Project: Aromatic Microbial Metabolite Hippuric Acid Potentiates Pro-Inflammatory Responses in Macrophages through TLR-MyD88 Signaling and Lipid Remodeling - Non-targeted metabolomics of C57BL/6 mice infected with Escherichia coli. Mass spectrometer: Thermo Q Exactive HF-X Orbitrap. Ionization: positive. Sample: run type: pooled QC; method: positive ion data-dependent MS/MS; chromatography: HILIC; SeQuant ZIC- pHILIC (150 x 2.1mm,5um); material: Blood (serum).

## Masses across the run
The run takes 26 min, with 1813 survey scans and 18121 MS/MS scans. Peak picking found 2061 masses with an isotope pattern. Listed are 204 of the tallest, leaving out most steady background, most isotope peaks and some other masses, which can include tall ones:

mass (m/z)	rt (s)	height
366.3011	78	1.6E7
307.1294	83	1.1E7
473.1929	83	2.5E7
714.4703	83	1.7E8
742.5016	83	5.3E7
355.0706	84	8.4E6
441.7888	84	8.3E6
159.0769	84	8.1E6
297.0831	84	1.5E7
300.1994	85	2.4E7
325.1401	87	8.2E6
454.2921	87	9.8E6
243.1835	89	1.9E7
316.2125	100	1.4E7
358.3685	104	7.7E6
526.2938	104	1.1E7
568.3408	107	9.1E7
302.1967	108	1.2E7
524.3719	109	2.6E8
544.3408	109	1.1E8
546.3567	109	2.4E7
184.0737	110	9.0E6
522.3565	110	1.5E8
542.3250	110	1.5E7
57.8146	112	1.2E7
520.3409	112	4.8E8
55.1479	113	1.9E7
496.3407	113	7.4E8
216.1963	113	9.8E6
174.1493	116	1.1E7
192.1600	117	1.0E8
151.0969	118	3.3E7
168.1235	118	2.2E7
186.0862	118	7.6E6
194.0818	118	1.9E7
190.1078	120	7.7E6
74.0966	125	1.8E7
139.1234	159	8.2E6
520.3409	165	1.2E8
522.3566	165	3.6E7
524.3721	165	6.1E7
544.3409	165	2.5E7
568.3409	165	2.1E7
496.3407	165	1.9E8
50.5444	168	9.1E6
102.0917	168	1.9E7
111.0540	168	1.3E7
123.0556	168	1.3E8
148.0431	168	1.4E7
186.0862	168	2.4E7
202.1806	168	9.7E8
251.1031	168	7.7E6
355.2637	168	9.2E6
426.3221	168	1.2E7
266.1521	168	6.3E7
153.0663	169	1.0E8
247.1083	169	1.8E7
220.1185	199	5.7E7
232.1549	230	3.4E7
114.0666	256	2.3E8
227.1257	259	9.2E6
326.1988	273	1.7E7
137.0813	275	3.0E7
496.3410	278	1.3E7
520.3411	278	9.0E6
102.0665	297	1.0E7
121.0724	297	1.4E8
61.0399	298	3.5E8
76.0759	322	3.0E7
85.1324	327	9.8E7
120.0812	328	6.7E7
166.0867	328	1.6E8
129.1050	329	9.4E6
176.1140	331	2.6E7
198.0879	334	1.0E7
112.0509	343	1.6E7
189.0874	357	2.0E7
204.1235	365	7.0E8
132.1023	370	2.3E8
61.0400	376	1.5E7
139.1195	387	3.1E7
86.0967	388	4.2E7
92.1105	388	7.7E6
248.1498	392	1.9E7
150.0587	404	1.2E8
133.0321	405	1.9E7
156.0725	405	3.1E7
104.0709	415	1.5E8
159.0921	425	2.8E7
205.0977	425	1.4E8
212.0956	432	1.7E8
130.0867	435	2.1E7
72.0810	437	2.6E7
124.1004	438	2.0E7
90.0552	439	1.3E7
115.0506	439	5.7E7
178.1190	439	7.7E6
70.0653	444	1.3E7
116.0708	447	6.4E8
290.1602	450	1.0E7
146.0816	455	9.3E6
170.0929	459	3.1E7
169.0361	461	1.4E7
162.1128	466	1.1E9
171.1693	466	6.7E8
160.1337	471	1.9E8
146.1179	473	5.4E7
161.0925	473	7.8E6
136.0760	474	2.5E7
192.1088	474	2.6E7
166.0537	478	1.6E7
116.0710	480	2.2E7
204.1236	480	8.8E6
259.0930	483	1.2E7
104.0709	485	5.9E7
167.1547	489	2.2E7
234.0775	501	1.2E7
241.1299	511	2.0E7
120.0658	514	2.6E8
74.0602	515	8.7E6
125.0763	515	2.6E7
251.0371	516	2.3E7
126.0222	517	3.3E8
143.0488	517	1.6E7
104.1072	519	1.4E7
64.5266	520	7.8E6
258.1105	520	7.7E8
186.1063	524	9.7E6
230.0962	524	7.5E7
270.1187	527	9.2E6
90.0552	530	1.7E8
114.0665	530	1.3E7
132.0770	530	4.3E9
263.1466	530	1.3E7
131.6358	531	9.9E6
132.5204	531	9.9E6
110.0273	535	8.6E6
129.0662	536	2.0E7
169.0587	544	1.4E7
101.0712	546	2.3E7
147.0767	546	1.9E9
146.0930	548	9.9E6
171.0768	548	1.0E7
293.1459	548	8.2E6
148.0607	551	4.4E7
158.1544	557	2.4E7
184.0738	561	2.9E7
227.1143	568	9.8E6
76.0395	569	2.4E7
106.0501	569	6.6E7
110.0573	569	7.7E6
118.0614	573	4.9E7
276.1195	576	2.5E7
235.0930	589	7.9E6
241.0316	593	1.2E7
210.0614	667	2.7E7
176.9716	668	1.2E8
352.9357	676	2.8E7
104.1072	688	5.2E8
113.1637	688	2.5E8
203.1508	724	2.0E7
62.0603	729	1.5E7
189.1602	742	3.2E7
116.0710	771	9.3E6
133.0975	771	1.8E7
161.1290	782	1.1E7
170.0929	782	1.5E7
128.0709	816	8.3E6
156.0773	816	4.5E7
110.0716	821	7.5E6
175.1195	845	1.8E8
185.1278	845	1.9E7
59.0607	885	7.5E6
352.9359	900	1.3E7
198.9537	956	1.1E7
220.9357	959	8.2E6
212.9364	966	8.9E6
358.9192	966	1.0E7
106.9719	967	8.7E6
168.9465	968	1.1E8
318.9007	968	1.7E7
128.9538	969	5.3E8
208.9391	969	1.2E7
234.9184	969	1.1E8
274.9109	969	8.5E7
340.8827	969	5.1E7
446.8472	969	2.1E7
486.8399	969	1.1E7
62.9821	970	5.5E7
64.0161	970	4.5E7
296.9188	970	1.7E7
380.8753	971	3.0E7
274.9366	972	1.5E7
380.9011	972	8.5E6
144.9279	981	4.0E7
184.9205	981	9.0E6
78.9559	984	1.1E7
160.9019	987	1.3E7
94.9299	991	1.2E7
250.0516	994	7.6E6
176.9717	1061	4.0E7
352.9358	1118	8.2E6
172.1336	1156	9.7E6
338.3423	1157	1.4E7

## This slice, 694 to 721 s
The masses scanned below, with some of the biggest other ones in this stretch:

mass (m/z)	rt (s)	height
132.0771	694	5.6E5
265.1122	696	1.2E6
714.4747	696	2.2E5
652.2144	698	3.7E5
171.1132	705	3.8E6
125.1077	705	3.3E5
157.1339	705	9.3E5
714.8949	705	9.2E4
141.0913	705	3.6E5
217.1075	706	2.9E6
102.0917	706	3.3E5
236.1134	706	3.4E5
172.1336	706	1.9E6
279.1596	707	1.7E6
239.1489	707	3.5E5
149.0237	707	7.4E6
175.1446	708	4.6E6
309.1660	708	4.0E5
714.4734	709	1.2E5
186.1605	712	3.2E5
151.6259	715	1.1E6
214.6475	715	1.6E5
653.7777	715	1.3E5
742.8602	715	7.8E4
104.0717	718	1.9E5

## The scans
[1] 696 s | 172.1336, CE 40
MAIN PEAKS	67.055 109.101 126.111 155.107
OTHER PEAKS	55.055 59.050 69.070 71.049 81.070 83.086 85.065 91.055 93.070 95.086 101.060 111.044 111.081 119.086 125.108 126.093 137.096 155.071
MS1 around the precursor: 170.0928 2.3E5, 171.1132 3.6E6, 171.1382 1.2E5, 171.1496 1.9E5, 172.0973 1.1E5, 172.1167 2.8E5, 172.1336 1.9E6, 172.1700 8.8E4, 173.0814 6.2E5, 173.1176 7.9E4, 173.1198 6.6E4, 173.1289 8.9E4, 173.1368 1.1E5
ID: Composition C9H18NO2+; not identified further.
Peak assignments: 155.107 C9H15O2+ (NH3 lost); 137.096 C9H13O+ (H2O + NH3 lost); 119.086 C9H11+ (2 H2O + NH3 lost); 111.081 C7H11O+ (C2H7NO lost); 109.101 C8H13+ (CH5NO2 lost); 101.060 C5H9O2+ (C4H9N lost); 95.086 C7H11+ (C2H7NO2 lost); 83.086 C6H11+ (C3H7NO2 lost); 81.070 C6H9+ (C3H9NO2 lost); 67.055 C5H7+; 59.050 C3H7O+; 55.055 C4H7+

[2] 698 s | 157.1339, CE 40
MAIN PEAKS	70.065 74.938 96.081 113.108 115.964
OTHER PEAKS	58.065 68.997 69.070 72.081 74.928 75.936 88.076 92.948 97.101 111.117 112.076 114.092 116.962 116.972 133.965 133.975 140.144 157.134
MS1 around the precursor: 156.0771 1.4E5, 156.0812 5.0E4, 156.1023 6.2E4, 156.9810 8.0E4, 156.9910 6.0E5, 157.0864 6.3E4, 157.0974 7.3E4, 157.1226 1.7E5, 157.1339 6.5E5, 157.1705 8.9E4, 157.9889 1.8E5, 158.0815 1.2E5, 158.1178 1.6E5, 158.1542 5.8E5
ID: Likely formula C8H16N2O ([M+H]+, ion C8H17N2O+). The spectrum may be mixed.
Peak assignments: 157.134 precursor; 114.092 C6H12NO+ (C2H5N lost); 113.108 C6H13N2+ (C2H4O lost); 96.081 C6H10N+ (C2H7NO lost); 88.076 C4H10NO+ (C4H7N lost); 72.081 C4H10N+ (C4H7NO lost); 70.065 C4H8N+ (C4H9NO lost); 69.070 C5H9+ (C3H8N2O lost); 58.065 C3H8N+ (C5H9NO lost)

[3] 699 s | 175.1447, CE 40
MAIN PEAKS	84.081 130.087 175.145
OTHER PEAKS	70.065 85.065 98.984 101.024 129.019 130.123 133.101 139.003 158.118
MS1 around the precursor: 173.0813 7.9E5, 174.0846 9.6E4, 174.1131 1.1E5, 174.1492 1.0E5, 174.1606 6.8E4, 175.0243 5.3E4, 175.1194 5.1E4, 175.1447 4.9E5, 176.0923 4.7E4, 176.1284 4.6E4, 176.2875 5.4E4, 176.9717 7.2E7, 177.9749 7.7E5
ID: Likely formula C8H18N2O2 ([M+H]+, ion C8H19N2O2+). Class: Carboxylic acids and derivatives.
Possible structures for C8H18N2O2 [M+H]+ (probability): N6,N6-Dimethyllysine, CN(C)CCCCC(N)C(=O)O: 0.37; 2-amino-6-(ethylamino)hexanoic acid, CCNCCCCC(N)C(=O)O: 0.05; something else: 0.58
Peak assignments: 175.145 precursor; 130.123 C7H16NO+ (CH3NO lost); 130.087 C6H12NO2+ (C2H7N lost); 84.081 C5H10N+ (C3H9NO2 lost); 70.065 C4H8N+

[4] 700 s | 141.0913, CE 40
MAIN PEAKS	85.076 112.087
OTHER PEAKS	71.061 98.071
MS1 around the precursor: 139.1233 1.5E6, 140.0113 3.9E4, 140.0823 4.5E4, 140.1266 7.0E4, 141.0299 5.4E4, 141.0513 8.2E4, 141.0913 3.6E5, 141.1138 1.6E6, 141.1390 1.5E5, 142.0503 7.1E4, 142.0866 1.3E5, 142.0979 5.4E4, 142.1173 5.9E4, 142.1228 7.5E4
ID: Likely formula C8H12O2 ([M+H]+, ion C8H13O2+). The spectrum may be mixed.

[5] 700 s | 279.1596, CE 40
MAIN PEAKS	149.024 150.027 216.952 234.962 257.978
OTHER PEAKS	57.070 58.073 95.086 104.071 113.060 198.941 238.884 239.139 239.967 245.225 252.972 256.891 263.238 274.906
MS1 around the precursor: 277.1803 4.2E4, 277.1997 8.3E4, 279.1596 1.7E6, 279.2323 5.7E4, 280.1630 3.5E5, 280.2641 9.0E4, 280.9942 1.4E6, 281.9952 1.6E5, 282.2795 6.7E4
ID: Likely formula C16H22O4 ([M+H]+, ion C16H23O4+). Much of the strong signal is not assigned to this ion.

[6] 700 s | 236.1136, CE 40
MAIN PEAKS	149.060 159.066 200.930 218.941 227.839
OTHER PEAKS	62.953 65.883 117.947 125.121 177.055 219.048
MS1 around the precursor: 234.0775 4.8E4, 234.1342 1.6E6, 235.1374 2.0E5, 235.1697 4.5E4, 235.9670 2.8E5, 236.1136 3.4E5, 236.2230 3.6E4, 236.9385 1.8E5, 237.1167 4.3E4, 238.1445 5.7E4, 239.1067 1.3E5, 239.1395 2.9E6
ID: Best ion formula, uncertain: C9H18NO6+. This spectrum alone may not be enough to confirm it. Much of the strong signal is not assigned to this ion.

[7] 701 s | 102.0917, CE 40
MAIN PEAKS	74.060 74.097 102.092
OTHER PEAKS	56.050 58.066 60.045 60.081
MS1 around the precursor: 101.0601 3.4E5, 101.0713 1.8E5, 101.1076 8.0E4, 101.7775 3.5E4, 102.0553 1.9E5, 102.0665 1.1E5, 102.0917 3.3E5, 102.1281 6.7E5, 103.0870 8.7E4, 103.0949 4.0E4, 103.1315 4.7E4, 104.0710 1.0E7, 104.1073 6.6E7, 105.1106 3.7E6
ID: Composition C5H12NO+; not identified further. Class: Carboxylic acids and derivatives.
Peak assignments: 102.092 precursor; 74.097 C4H12N+ (CO lost); 74.060 C3H8NO+ (C2H4 lost); 60.081 C3H10N+ (C2H2O lost); 60.045 C2H6NO+ (C3H6 lost); 58.066 C3H8N+ (C2H4O lost); 56.050 C3H6N+ (C2H6O lost)

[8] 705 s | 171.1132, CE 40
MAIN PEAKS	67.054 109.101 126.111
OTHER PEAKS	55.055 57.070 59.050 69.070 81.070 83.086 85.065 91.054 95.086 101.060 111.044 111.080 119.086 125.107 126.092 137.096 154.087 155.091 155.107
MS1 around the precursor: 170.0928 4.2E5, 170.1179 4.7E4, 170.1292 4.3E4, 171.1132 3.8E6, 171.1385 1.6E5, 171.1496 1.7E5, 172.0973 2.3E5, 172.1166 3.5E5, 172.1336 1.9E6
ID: Composition C8H15N2O2+; not identified further.

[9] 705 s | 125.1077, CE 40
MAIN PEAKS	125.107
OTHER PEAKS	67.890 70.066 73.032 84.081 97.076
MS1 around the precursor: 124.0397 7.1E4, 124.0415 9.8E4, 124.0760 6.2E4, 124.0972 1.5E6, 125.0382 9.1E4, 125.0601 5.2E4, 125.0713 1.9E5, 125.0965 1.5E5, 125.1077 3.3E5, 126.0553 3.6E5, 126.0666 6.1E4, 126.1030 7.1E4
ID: Composition C7H13N2+; not identified further.
Peak assignments: 125.107 precursor; 97.076 C5H9N2+ (C2H4 lost); 84.081 C5H10N+ (C2H3N lost); 70.066 C4H8N+ (C3H5N lost)

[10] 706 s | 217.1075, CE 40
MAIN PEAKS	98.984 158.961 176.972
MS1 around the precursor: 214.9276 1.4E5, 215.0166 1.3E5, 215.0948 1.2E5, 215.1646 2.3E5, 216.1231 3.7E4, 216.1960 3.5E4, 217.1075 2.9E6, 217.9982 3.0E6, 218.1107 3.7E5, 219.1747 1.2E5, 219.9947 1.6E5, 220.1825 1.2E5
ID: Best ion formula, uncertain: C10H17O5+. Another ion of the same compound would help confirm this. Much of the strong signal is not assigned to this ion.

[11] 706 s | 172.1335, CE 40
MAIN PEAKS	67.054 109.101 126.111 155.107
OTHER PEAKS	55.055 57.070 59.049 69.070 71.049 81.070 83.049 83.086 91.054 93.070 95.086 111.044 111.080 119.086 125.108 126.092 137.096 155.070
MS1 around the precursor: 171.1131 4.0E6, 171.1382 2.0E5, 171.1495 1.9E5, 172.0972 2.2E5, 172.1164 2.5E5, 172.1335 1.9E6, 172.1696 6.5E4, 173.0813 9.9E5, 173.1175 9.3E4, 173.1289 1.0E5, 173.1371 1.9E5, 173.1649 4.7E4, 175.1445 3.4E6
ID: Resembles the [M+H]+ spectrum of FA 9:2 (m/z 155.1067); the precursor differs by +H3N. Ion formula C9H18NO2+. Suggests ammonia added, most simply the ammonium adduct of the same compound. Treat the relationship as a lead only.
Peak assignments: 155.107 C9H15O2+ (NH3 lost); 137.096 C9H13O+ (H2O + NH3 lost); 126.092 C7H12NO+ (C2H6O lost); 119.086 C9H11+ (2 H2O + NH3 lost); 111.080 C7H11O+ (C2H7NO lost); 109.101 C8H13+ (CH5NO2 lost); 95.086 C7H11+ (C2H7NO2 lost); 93.070 C7H9+; 91.054 C7H7+; 83.086 C6H11+ (C3H7NO2 lost); 81.070 C6H9+ (C3H9NO2 lost); 71.049 C4H7O+; 69.070 C5H9+; 67.054 C5H7+; 59.049 C3H7O+; 57.070 C4H9+; 55.055 C4H7+

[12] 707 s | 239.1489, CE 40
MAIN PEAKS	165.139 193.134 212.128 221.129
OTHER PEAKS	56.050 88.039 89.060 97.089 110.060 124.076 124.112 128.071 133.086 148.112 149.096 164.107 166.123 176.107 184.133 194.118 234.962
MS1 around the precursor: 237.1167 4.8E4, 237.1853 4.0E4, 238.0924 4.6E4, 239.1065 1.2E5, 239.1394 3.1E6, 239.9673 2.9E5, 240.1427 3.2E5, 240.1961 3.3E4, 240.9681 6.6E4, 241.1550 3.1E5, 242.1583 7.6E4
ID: Fragments with one fitting formula: 166.123 C10H16NO+, 165.139 C10H17N2+, 164.107 C10H14NO+, 110.060 C6H8NO+, 89.060 C4H9O2+, 56.050 C3H6N+. No confident formula. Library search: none. The spectrum may be mixed.

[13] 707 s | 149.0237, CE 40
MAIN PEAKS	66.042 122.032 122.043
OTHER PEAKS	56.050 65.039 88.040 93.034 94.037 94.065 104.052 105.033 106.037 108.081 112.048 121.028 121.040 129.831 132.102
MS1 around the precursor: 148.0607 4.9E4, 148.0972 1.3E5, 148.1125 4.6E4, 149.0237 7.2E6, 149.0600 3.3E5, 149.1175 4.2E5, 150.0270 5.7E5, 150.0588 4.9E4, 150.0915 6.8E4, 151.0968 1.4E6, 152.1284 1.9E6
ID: Best ion formula, uncertain: C8H5O3+. Much of the strong signal is not assigned to this ion.

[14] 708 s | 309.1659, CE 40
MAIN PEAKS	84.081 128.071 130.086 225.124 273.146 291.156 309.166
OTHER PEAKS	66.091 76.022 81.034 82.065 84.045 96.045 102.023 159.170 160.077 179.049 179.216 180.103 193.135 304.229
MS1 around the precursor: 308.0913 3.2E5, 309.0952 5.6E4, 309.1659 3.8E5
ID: [M+H]+ of C12H24N2O7. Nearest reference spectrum fructosyl-lysine, NC(CCCCNCC(=O)C(O)C(O)C(O)CO)C(=O)O; the fit is partial, so an isomer is as likely. Belongs to Organic acids and derivatives / Carboxylic acids and derivatives.
Peak assignments: 309.166 precursor; 291.156 C12H23N2O6+ (H2O lost); 273.146 C12H21N2O5+ (2 H2O lost); 225.124 C11H17N2O3+; 180.103 C10H14NO2+; 130.086 C6H12NO2+; 128.071 C6H10NO2+; 96.045 C5H6NO+; 84.081 C5H10N+; 82.065 C5H8N+; 81.034 C5H5O+

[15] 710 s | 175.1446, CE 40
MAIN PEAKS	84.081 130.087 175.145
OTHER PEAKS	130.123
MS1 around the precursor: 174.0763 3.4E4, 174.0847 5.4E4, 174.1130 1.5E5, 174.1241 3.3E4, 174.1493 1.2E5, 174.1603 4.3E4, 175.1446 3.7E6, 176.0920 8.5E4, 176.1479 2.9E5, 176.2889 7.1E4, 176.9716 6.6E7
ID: Likely formula C8H18N2O2 ([M+H]+, ion C8H19N2O2+). Class: Carboxylic acids and derivatives.
Possible structures for C8H18N2O2 [M+H]+ (probability): N6,N6-Dimethyllysine, CN(C)CCCCC(N)C(=O)O: 0.38; 2-amino-6-(ethylamino)hexanoic acid, CCNCCCCC(N)C(=O)O: 0.05; something else: 0.57
Peak assignments: 175.145 precursor; 130.123 C7H16NO+ (CH3NO lost); 130.087 C6H12NO2+ (C2H7N lost); 84.081 C5H10N+ (C3H9NO2 lost)

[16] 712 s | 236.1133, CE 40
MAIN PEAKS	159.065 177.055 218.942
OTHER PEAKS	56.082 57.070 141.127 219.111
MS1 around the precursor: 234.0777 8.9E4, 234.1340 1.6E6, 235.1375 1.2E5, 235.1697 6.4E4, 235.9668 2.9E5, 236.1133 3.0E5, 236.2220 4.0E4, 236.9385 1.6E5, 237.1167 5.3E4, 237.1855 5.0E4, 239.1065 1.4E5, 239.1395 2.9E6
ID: Composition C9H18NO6+; not identified further. This scan alone may not settle the call. The spectrum may be mixed.

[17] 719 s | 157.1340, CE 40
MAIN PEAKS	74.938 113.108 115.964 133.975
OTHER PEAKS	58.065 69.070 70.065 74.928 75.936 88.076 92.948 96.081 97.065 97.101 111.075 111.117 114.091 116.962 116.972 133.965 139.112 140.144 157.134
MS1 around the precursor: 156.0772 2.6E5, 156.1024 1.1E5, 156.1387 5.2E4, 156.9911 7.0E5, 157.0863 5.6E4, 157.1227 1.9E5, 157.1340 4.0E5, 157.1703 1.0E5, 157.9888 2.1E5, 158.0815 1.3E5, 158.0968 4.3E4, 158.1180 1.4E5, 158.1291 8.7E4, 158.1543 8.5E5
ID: Likely formula C8H16N2O ([M+H]+, ion C8H17N2O+). Much of the strong signal is not assigned to this ion. The spectrum may be mixed.

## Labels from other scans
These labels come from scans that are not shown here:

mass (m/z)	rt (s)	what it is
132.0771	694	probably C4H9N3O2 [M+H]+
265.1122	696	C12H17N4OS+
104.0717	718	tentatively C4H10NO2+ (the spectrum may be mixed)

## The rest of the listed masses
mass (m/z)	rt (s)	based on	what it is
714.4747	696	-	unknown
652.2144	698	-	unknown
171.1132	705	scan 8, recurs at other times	probably C8H15N2O2+ (perhaps background, or a peak's tail)
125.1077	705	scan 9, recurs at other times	C7H13N2+ (perhaps background, or a peak's tail)
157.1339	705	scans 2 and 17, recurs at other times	probably C8H16N2O [M+H]+ (the spectrum may be mixed) (perhaps background, or a peak's tail)
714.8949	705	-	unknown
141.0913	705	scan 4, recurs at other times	probably C8H12O2 [M+H]+ (the spectrum may be mixed) (perhaps background, or a peak's tail)
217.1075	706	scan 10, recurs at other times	tentatively C10H17O5+ (the spectrum may be mixed) (perhaps background, or a peak's tail)
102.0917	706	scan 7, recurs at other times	C5H12NO+ (perhaps background, or a peak's tail)
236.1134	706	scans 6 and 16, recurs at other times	tentatively C9H18NO6+ (the spectrum may be mixed) (perhaps background, or a peak's tail)
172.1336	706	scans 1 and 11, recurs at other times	C9H18NO2+ (perhaps background, or a peak's tail)
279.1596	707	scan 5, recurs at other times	probably C16H22O4 [M+H]+ (the spectrum may be mixed) (perhaps background, or a peak's tail)
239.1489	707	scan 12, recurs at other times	unknown (perhaps background, or a peak's tail)
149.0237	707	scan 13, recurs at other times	tentatively C8H5O3+ (the spectrum may be mixed) (perhaps background, or a peak's tail)
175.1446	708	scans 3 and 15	probably C8H18N2O2 [M+H]+
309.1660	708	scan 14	tentatively fructosyl-lysine or an isomer, C12H24N2O7 [M+H]+
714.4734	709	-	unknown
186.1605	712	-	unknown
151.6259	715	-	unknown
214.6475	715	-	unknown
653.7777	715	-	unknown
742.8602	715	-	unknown